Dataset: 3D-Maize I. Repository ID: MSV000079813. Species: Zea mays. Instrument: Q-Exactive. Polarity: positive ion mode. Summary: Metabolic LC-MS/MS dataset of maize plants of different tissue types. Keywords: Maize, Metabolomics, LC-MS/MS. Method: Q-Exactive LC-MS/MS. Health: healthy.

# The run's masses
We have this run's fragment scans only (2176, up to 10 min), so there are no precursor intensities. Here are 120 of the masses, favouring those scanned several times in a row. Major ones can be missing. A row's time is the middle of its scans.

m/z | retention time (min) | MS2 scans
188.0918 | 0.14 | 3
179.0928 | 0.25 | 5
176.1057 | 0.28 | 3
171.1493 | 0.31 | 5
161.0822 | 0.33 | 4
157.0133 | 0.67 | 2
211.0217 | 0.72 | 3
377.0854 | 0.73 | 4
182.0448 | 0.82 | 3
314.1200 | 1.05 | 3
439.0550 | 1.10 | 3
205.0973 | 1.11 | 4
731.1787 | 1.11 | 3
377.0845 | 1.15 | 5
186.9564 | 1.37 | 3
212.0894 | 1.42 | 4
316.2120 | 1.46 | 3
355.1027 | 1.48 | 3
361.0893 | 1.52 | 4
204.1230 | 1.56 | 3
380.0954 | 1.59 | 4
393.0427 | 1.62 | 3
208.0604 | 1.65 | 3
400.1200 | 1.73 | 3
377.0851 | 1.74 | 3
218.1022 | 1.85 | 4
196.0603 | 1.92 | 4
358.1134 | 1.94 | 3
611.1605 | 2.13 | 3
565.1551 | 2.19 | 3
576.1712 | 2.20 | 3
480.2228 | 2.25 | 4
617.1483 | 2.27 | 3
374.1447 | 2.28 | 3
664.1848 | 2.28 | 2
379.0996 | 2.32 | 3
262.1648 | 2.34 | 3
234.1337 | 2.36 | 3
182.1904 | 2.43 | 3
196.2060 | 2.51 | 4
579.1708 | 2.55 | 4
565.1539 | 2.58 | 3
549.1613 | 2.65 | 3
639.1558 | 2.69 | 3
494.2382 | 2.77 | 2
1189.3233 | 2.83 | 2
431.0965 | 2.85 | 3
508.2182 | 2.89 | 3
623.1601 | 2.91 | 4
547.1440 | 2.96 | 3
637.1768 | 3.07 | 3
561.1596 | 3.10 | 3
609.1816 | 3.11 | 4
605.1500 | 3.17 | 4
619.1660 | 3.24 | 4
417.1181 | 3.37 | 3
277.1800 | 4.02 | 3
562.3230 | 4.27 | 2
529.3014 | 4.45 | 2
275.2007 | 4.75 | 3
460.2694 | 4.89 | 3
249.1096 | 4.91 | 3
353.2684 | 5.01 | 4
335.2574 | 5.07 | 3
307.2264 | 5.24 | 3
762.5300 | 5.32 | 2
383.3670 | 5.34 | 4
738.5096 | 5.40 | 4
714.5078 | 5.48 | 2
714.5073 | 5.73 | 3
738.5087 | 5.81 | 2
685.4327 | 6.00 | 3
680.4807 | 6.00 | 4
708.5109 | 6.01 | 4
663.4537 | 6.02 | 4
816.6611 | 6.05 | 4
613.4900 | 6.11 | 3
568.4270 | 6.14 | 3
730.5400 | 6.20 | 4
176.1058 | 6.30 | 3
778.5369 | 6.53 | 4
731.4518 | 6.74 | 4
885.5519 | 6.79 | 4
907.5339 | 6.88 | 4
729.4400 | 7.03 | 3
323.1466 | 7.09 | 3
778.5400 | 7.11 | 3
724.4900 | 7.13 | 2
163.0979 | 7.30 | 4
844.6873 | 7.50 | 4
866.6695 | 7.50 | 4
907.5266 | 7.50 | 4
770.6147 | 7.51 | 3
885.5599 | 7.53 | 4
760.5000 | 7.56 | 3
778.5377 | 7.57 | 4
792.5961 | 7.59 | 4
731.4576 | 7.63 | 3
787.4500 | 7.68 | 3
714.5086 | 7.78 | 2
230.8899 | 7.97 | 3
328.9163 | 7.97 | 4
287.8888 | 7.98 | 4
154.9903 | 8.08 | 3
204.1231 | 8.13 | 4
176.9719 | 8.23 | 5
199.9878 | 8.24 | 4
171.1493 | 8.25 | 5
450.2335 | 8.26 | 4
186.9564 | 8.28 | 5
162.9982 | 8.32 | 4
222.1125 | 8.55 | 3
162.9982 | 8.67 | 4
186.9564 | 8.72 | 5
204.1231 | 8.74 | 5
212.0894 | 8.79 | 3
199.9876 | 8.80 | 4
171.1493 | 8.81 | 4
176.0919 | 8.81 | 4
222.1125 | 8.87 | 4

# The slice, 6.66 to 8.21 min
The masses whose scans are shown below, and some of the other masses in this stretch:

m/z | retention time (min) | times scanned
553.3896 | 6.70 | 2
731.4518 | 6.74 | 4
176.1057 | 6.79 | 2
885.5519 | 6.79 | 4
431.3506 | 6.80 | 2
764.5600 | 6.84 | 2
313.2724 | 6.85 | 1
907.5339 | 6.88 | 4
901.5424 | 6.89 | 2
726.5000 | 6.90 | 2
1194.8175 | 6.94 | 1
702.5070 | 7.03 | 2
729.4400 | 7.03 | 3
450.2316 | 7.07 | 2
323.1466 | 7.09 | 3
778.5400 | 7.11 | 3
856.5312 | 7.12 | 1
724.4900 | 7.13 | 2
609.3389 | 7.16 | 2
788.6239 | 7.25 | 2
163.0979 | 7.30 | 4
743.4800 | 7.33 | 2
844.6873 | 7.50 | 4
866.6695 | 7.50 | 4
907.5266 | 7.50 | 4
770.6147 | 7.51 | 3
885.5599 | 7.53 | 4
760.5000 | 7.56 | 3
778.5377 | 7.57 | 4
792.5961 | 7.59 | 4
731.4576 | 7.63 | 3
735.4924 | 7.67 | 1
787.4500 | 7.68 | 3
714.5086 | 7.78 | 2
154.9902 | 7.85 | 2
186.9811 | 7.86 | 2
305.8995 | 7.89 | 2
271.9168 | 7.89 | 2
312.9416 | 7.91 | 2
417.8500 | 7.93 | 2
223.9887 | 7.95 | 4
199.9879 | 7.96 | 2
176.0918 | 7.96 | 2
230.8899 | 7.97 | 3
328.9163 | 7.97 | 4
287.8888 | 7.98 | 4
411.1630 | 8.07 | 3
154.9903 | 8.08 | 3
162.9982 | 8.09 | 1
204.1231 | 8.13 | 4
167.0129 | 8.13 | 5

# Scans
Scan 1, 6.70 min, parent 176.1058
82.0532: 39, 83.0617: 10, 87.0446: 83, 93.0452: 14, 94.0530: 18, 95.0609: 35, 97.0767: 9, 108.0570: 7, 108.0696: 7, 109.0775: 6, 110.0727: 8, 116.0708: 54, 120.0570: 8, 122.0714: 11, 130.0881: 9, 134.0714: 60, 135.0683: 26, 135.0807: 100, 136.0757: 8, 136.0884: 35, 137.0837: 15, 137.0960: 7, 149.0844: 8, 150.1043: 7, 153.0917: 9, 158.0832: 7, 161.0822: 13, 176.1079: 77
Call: Best ion formula, uncertain: C11H14NO+.

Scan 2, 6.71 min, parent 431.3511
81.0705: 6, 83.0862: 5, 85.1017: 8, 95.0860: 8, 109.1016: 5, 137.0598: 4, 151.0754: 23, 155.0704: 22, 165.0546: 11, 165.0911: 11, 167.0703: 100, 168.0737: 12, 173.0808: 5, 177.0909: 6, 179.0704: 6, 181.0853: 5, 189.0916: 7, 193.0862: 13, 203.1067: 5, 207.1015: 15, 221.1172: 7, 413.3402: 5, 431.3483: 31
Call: Best ion formula, uncertain: C28H47O3+. A better scan would help confirm this.
Fragment ions:
- 81.0705 = C6H9+
- 83.0862 = C6H11+
- 85.1017 = C6H13+
- 95.0860 = C7H11+
- 109.1016 = C8H13+
- 137.0598 = C8H9O2+
- 151.0754 = C9H11O2+
- 155.0704 = C8H11O3+
- 165.0546 = C9H9O3+
- 165.0911 = C10H13O2+
- 167.0703 = C9H11O3+
- 177.0909 = C11H13O2+
- 179.0704 = C10H11O3+
- 189.0916 = C12H13O2+
- 193.0862 = C11H13O3+
- 203.1067 = C13H15O2+
- 207.1015 = C12H15O3+
- 221.1172 = C13H17O3+
- 431.3483 = C28H47O3+ precursor

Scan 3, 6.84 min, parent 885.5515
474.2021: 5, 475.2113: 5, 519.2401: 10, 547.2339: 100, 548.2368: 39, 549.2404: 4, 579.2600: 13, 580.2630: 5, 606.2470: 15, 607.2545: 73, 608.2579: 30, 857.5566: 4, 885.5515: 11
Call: Ion C55H73N4O6+, likely [M+H]+ of C55H72N4O6; structure open. Class: Tetrapyrroles and derivatives.
Fragment ions:
- 474.2021 = C27H28N3O5+
- 475.2113 = C29H31O6+
- 519.2401 = C32H31N4O3+
- 547.2339 = C33H31N4O4+
- 579.2600 = C34H35N4O5+
- 606.2470 = C35H34N4O6+•
- 607.2545 = C35H35N4O6+
- 857.5566 = C54H73N4O5+ loss of CO
- 885.5515 = C55H73N4O6+ precursor

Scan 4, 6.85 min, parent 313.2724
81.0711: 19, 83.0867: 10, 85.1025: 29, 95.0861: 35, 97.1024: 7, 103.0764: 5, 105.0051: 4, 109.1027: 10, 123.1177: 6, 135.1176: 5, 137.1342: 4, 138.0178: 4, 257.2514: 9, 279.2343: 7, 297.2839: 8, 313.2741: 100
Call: Composition C19H37O3+; not identified further. A better scan would help confirm this.

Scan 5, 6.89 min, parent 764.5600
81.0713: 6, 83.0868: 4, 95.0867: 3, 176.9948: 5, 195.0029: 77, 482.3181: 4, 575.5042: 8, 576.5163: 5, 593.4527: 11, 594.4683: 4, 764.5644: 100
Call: Best ion formula, uncertain: C42H79NNaO9+. This ion alone may not settle the call.

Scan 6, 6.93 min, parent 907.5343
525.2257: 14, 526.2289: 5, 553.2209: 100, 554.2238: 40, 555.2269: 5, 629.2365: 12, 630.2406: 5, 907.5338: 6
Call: Best ion formula, uncertain: C55H72N4NaO6+.
Fragment ions:
- 553.2209 = C33H30N4NaO3+
- 629.2365 = C35H34N4NaO6+
- 907.5338 = C55H72N4NaO6+ precursor
Ranked candidates for C55H72N4O6 [M+Na]+:
- Pheophytin-b, C=Cc1c(C)c2cc3nc(c4c5[nH]c(cc6nc(cc1[nH]2)C(C=O)=C6CC)c(C)c5C(=O)C4C(=O)OC)C(CCC(=O)OCC=C(C)CCCC(C)CCCC(C)CCCC(C)C)C3C 0.13
- none of these 0.87

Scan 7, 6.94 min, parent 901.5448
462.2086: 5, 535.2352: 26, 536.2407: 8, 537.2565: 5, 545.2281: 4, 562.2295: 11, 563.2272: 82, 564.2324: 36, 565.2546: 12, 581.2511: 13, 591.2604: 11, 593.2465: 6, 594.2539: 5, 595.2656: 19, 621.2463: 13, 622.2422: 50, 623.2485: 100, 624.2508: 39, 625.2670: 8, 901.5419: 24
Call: Best ion formula, uncertain: C55H73N4O7+.
Fragment ions:
- 462.2086 = C31H28NO3+
- 535.2352 = C32H31N4O4+
- 537.2565 = C37H33N2O2+
- 545.2281 = C31H33N2O7+
- 581.2511 = C34H35N3O6+•
- 591.2604 = C35H35N4O5+
- 621.2463 = C36H35N3O7+•
- 622.2422 = C35H34N4O7+•
- 623.2485 = C35H35N4O7+
- 625.2670 = C35H37N4O7+
- 901.5419 = C55H73N4O7+ precursor
Ranked candidates for C55H72N4O7 [M+H]+:
- C=CC1=C(C)C2=NC1=CC1=NC(=C(CC)C1=CO)C=c1[nH]c3c(c1C)C(=O)C(O)(C(=O)OC)C=3C1=NC(=C2)C(C)C1CCC(=O)OCC=C(C)CCCC(C)CCCC(C)CCCC(C)C 0.27
- none of these 0.73

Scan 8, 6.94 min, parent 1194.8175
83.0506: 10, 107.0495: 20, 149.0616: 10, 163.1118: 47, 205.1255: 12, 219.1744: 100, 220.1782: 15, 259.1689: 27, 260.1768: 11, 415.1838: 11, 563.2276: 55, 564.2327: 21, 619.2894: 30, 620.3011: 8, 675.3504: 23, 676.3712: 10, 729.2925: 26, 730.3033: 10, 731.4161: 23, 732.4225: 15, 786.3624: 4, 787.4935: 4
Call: [M+NH4]+ of C73H108O12, probably Antioxidant 1010, CC(C)(C)c1cc(CCC(=O)OCC(COC(=O)CCc2cc(C(C)(C)C)c(O)c(C(C)(C)C)c2)(COC(=O)CCc2cc(C(C)(C)C)c(O)c(C(C)(C)C)c2)COC(=O)CCc2cc(C(C)(C)C)c(O)c(C(C)(C)C)c2)cc(C(C)(C)C)c1O.
Fragment ions:
- 107.0495 = C7H7O+ hydroxybenzyl
- 163.1118 = C11H15O+
- 219.1744 = C15H23O+ from *Cc1cc(C(C)(C)C)c(O)c(C(C)(C)C)c1
- 259.1689 = C17H23O2+
- 260.1768 = C17H24O2+•
- 415.1838 = C16H31O12+
- 676.3712 = C36H54NO11+
- 729.2925 = C41H45O12+
- 730.3033 = C41H46O12+•
- 731.4161 = C44H59O9+
- 732.4225 = C44H60O9+•
- 787.4935 = C52H67O6+
Ranked candidates for C73H108O12 [M+NH4]+:
- Antioxidant 1010, CC(C)(C)c1cc(CCC(=O)OCC(COC(=O)CCc2cc(C(C)(C)C)c(O)c(C(C)(C)C)c2)(COC(=O)CCc2cc(C(C)(C)C)c(O)c(C(C)(C)C)c2)COC(=O)CCc2cc(C(C)(C)C)c(O)c(C(C)(C)C)c2)cc(C(C)(C)C)c1O 0.82
- none of these 0.18

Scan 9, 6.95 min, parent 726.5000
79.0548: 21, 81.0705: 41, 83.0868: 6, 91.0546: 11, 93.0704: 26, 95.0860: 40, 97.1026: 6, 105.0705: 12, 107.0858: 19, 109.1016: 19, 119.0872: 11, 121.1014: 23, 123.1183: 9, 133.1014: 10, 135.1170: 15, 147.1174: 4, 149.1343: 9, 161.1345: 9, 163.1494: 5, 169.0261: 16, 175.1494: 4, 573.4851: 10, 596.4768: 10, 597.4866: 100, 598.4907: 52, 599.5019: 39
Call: Best ion formula, uncertain: C38H74NNaO8P+. This ion alone may not settle the call.
Fragment ions:
- 79.0548 = C6H7+
- 81.0705 = C6H9+
- 91.0546 = C7H7+
- 93.0704 = C7H9+
- 95.0860 = C7H11+
- 105.0705 = C8H9+
- 107.0858 = C8H11+
- 109.1016 = C8H13+
- 121.1014 = C9H13+
- 133.1014 = C10H13+
- 135.1170 = C10H15+
- 147.1174 = C11H15+
- 163.1494 = C12H19+
- 175.1494 = C13H19+
- 573.4851 = C35H66NaO4+ loss of C3H8NO4P
- 596.4768 = C33H68NNaO4P+ loss of C5H6O4
- 599.5019 = C37H68NaO4+ loss of CH6NO4P

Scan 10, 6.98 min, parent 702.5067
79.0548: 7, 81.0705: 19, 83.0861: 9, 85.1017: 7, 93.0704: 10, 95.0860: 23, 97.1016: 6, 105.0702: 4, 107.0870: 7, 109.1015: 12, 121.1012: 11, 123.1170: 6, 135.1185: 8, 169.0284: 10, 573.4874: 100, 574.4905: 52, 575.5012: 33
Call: Best ion formula, uncertain: C38H73NO8P+.
Fragment ions:
- 79.0548 = C6H7+
- 81.0705 = C6H9+
- 83.0861 = C6H11+
- 85.1017 = C6H13+
- 93.0704 = C7H9+
- 95.0860 = C7H11+
- 97.1016 = C7H13+
- 105.0702 = C8H9+
- 109.1015 = C8H13+
- 121.1012 = C9H13+
- 123.1170 = C9H15+
- 573.4874 = C37H65O4+
Ranked candidates for C38H69O8P [M+NH4]+:
- CCC=CCC=CCC=CCCCCCCCC(=O)OC(COC(=O)CCCCCCCCCCCCCCC)COP(=O)(O)OC 0.13
- none of these 0.87

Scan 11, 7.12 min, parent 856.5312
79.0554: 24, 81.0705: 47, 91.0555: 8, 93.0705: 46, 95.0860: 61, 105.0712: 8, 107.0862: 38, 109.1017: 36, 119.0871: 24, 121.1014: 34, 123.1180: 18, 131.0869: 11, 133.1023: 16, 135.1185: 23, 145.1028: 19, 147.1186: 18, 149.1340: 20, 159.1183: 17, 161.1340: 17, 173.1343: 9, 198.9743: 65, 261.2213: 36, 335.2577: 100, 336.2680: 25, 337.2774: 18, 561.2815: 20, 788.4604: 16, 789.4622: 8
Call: Fragments with one fitting formula: 121.1014 C9H13+, 109.1017 C8H13+, 107.0862 C8H11+, 95.0860 C7H11+, 93.0705 C7H9+, 81.0705 C6H9+.

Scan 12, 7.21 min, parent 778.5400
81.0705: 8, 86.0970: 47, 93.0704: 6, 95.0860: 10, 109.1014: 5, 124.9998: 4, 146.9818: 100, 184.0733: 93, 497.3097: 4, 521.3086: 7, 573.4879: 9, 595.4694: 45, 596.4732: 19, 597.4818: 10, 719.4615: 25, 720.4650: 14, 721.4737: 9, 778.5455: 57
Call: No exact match. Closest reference: PC 34:1 ([M+Na]+ 782.5670), shifted by -4.0313 (-H4). (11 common, 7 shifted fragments) That gives C42H78NO8P ([M+Na]+). The scaffold is a hypothesis.
Fragment ions:
- 81.0705 = C6H9+
- 86.0970 = C5H12N+
- 93.0704 = C7H9+
- 95.0860 = C7H11+
- 109.1014 = C8H13+
- 146.9818 = C2H5NaO4P+
- 719.4615 = C39H69NaO8P+ loss of C3H9N
- 778.5455 = C42H78NNaO8P+ precursor

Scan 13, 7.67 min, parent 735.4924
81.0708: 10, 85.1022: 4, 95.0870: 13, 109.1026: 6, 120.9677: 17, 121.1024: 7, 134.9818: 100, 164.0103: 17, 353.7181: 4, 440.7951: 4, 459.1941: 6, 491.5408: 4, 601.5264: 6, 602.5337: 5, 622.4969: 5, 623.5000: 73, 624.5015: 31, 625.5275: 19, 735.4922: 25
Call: Composition C40H73NaO8P+; not identified further. This ion alone may not settle the call.
Fragment ions:
- 81.0708 = C6H9+
- 85.1022 = C6H13+
- 121.1024 = C9H13+
- 134.9818 = CH5NaO4P+
- 735.4922 = C40H73NaO8P+ precursor

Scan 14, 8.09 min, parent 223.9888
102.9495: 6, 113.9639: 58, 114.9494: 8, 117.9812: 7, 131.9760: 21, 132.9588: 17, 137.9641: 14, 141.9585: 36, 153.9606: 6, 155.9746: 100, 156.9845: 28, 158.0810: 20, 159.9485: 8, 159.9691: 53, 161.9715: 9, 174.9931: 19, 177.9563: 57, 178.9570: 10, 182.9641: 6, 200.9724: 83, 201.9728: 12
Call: Likely inorganic or metal-containing ion.

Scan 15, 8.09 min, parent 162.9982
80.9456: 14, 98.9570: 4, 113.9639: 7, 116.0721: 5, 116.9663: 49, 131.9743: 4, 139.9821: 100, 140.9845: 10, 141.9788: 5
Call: Likely inorganic or metal-containing ion.

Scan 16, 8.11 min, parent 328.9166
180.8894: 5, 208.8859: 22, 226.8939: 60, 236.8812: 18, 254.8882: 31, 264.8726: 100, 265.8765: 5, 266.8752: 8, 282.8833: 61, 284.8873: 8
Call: Likely inorganic or metal-containing ion.

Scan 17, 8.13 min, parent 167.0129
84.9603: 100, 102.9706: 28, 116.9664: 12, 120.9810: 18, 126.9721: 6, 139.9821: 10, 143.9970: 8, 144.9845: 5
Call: Likely inorganic or metal-containing ion.

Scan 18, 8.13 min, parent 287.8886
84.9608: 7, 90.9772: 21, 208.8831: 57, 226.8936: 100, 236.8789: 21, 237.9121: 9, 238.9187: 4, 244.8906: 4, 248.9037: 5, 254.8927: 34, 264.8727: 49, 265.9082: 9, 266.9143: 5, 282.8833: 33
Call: Likely inorganic or metal-containing ion.

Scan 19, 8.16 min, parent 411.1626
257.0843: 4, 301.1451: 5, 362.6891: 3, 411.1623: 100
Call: Best ion formula, uncertain: C22H21F2N4O2+.

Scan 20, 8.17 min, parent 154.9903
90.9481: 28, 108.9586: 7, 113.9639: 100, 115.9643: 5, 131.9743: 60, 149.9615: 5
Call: Likely inorganic or metal-containing ion.

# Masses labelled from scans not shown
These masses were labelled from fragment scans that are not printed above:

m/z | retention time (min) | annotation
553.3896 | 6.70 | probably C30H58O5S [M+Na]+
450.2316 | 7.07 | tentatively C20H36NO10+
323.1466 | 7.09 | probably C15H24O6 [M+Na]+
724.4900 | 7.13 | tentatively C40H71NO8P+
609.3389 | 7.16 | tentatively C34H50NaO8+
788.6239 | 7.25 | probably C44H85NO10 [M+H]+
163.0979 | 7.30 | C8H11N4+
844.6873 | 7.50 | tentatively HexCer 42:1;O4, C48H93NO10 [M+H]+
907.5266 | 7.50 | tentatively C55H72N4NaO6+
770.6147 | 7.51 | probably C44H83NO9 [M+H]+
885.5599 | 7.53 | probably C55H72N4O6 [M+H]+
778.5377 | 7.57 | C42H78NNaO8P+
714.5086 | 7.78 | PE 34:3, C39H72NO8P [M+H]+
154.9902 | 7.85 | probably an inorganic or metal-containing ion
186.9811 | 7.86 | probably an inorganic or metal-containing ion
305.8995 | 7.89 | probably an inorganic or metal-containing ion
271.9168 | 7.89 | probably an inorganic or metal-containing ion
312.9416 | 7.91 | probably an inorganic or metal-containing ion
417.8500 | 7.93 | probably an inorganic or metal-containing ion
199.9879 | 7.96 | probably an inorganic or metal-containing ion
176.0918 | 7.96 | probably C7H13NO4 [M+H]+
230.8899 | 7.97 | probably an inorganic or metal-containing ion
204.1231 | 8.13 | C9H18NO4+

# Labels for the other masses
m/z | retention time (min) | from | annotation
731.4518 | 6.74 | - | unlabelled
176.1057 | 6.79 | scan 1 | tentatively C11H14NO+
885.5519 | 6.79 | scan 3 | probably C55H72N4O6 [M+H]+
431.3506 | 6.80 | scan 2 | tentatively C28H47O3+
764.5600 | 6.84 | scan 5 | tentatively C42H79NNaO9+
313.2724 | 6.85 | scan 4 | probably C19H37O3+
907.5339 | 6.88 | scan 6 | tentatively C55H72N4NaO6+
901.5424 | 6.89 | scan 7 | tentatively C55H73N4O7+
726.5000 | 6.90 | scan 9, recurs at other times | tentatively C38H74NNaO8P+ (perhaps background, or a peak's tail)
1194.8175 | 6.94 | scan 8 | likely Antioxidant 1010, C73H108O12 [M+NH4]+, usually a lab contaminant
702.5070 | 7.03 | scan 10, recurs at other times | tentatively C38H73NO8P+ (perhaps background, or a peak's tail)
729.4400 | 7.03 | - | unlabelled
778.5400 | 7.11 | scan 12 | probably C42H78NO8P [M+Na]+
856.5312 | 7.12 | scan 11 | unlabelled
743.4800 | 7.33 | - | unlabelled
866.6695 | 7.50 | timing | probably [M+Na]+ of the molecule that gives 844.6873 (tentatively HexCer 42:1;O4)
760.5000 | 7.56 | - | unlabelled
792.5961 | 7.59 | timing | probably [M+Na]+ of the molecule that gives 770.6147 (C44H83NO9)
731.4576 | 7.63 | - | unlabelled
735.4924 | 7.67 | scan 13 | probably C40H73NaO8P+
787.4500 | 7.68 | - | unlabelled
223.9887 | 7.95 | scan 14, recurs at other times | probably an inorganic or metal-containing ion (perhaps background, or a peak's tail)
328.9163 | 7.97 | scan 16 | probably an inorganic or metal-containing ion
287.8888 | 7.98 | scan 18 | probably an inorganic or metal-containing ion
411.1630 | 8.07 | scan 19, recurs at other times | tentatively C22H21F2N4O2+ (perhaps background, or a peak's tail)
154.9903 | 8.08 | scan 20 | probably an inorganic or metal-containing ion
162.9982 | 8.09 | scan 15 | probably an inorganic or metal-containing ion
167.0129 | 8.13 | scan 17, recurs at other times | probably an inorganic or metal-containing ion (perhaps background, or a peak's tail)

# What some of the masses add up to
- At 7.50 min, 2 masses probably come from one molecule, tentatively HexCer 42:1;O4 (C48H93NO10): 844.6873 [M+H]+ and 866.6695 [M+Na]+.
- At 7.51 min, 2 masses probably come from one molecule, C44H83NO9: 770.6147 [M+H]+ and 792.5961 [M+Na]+.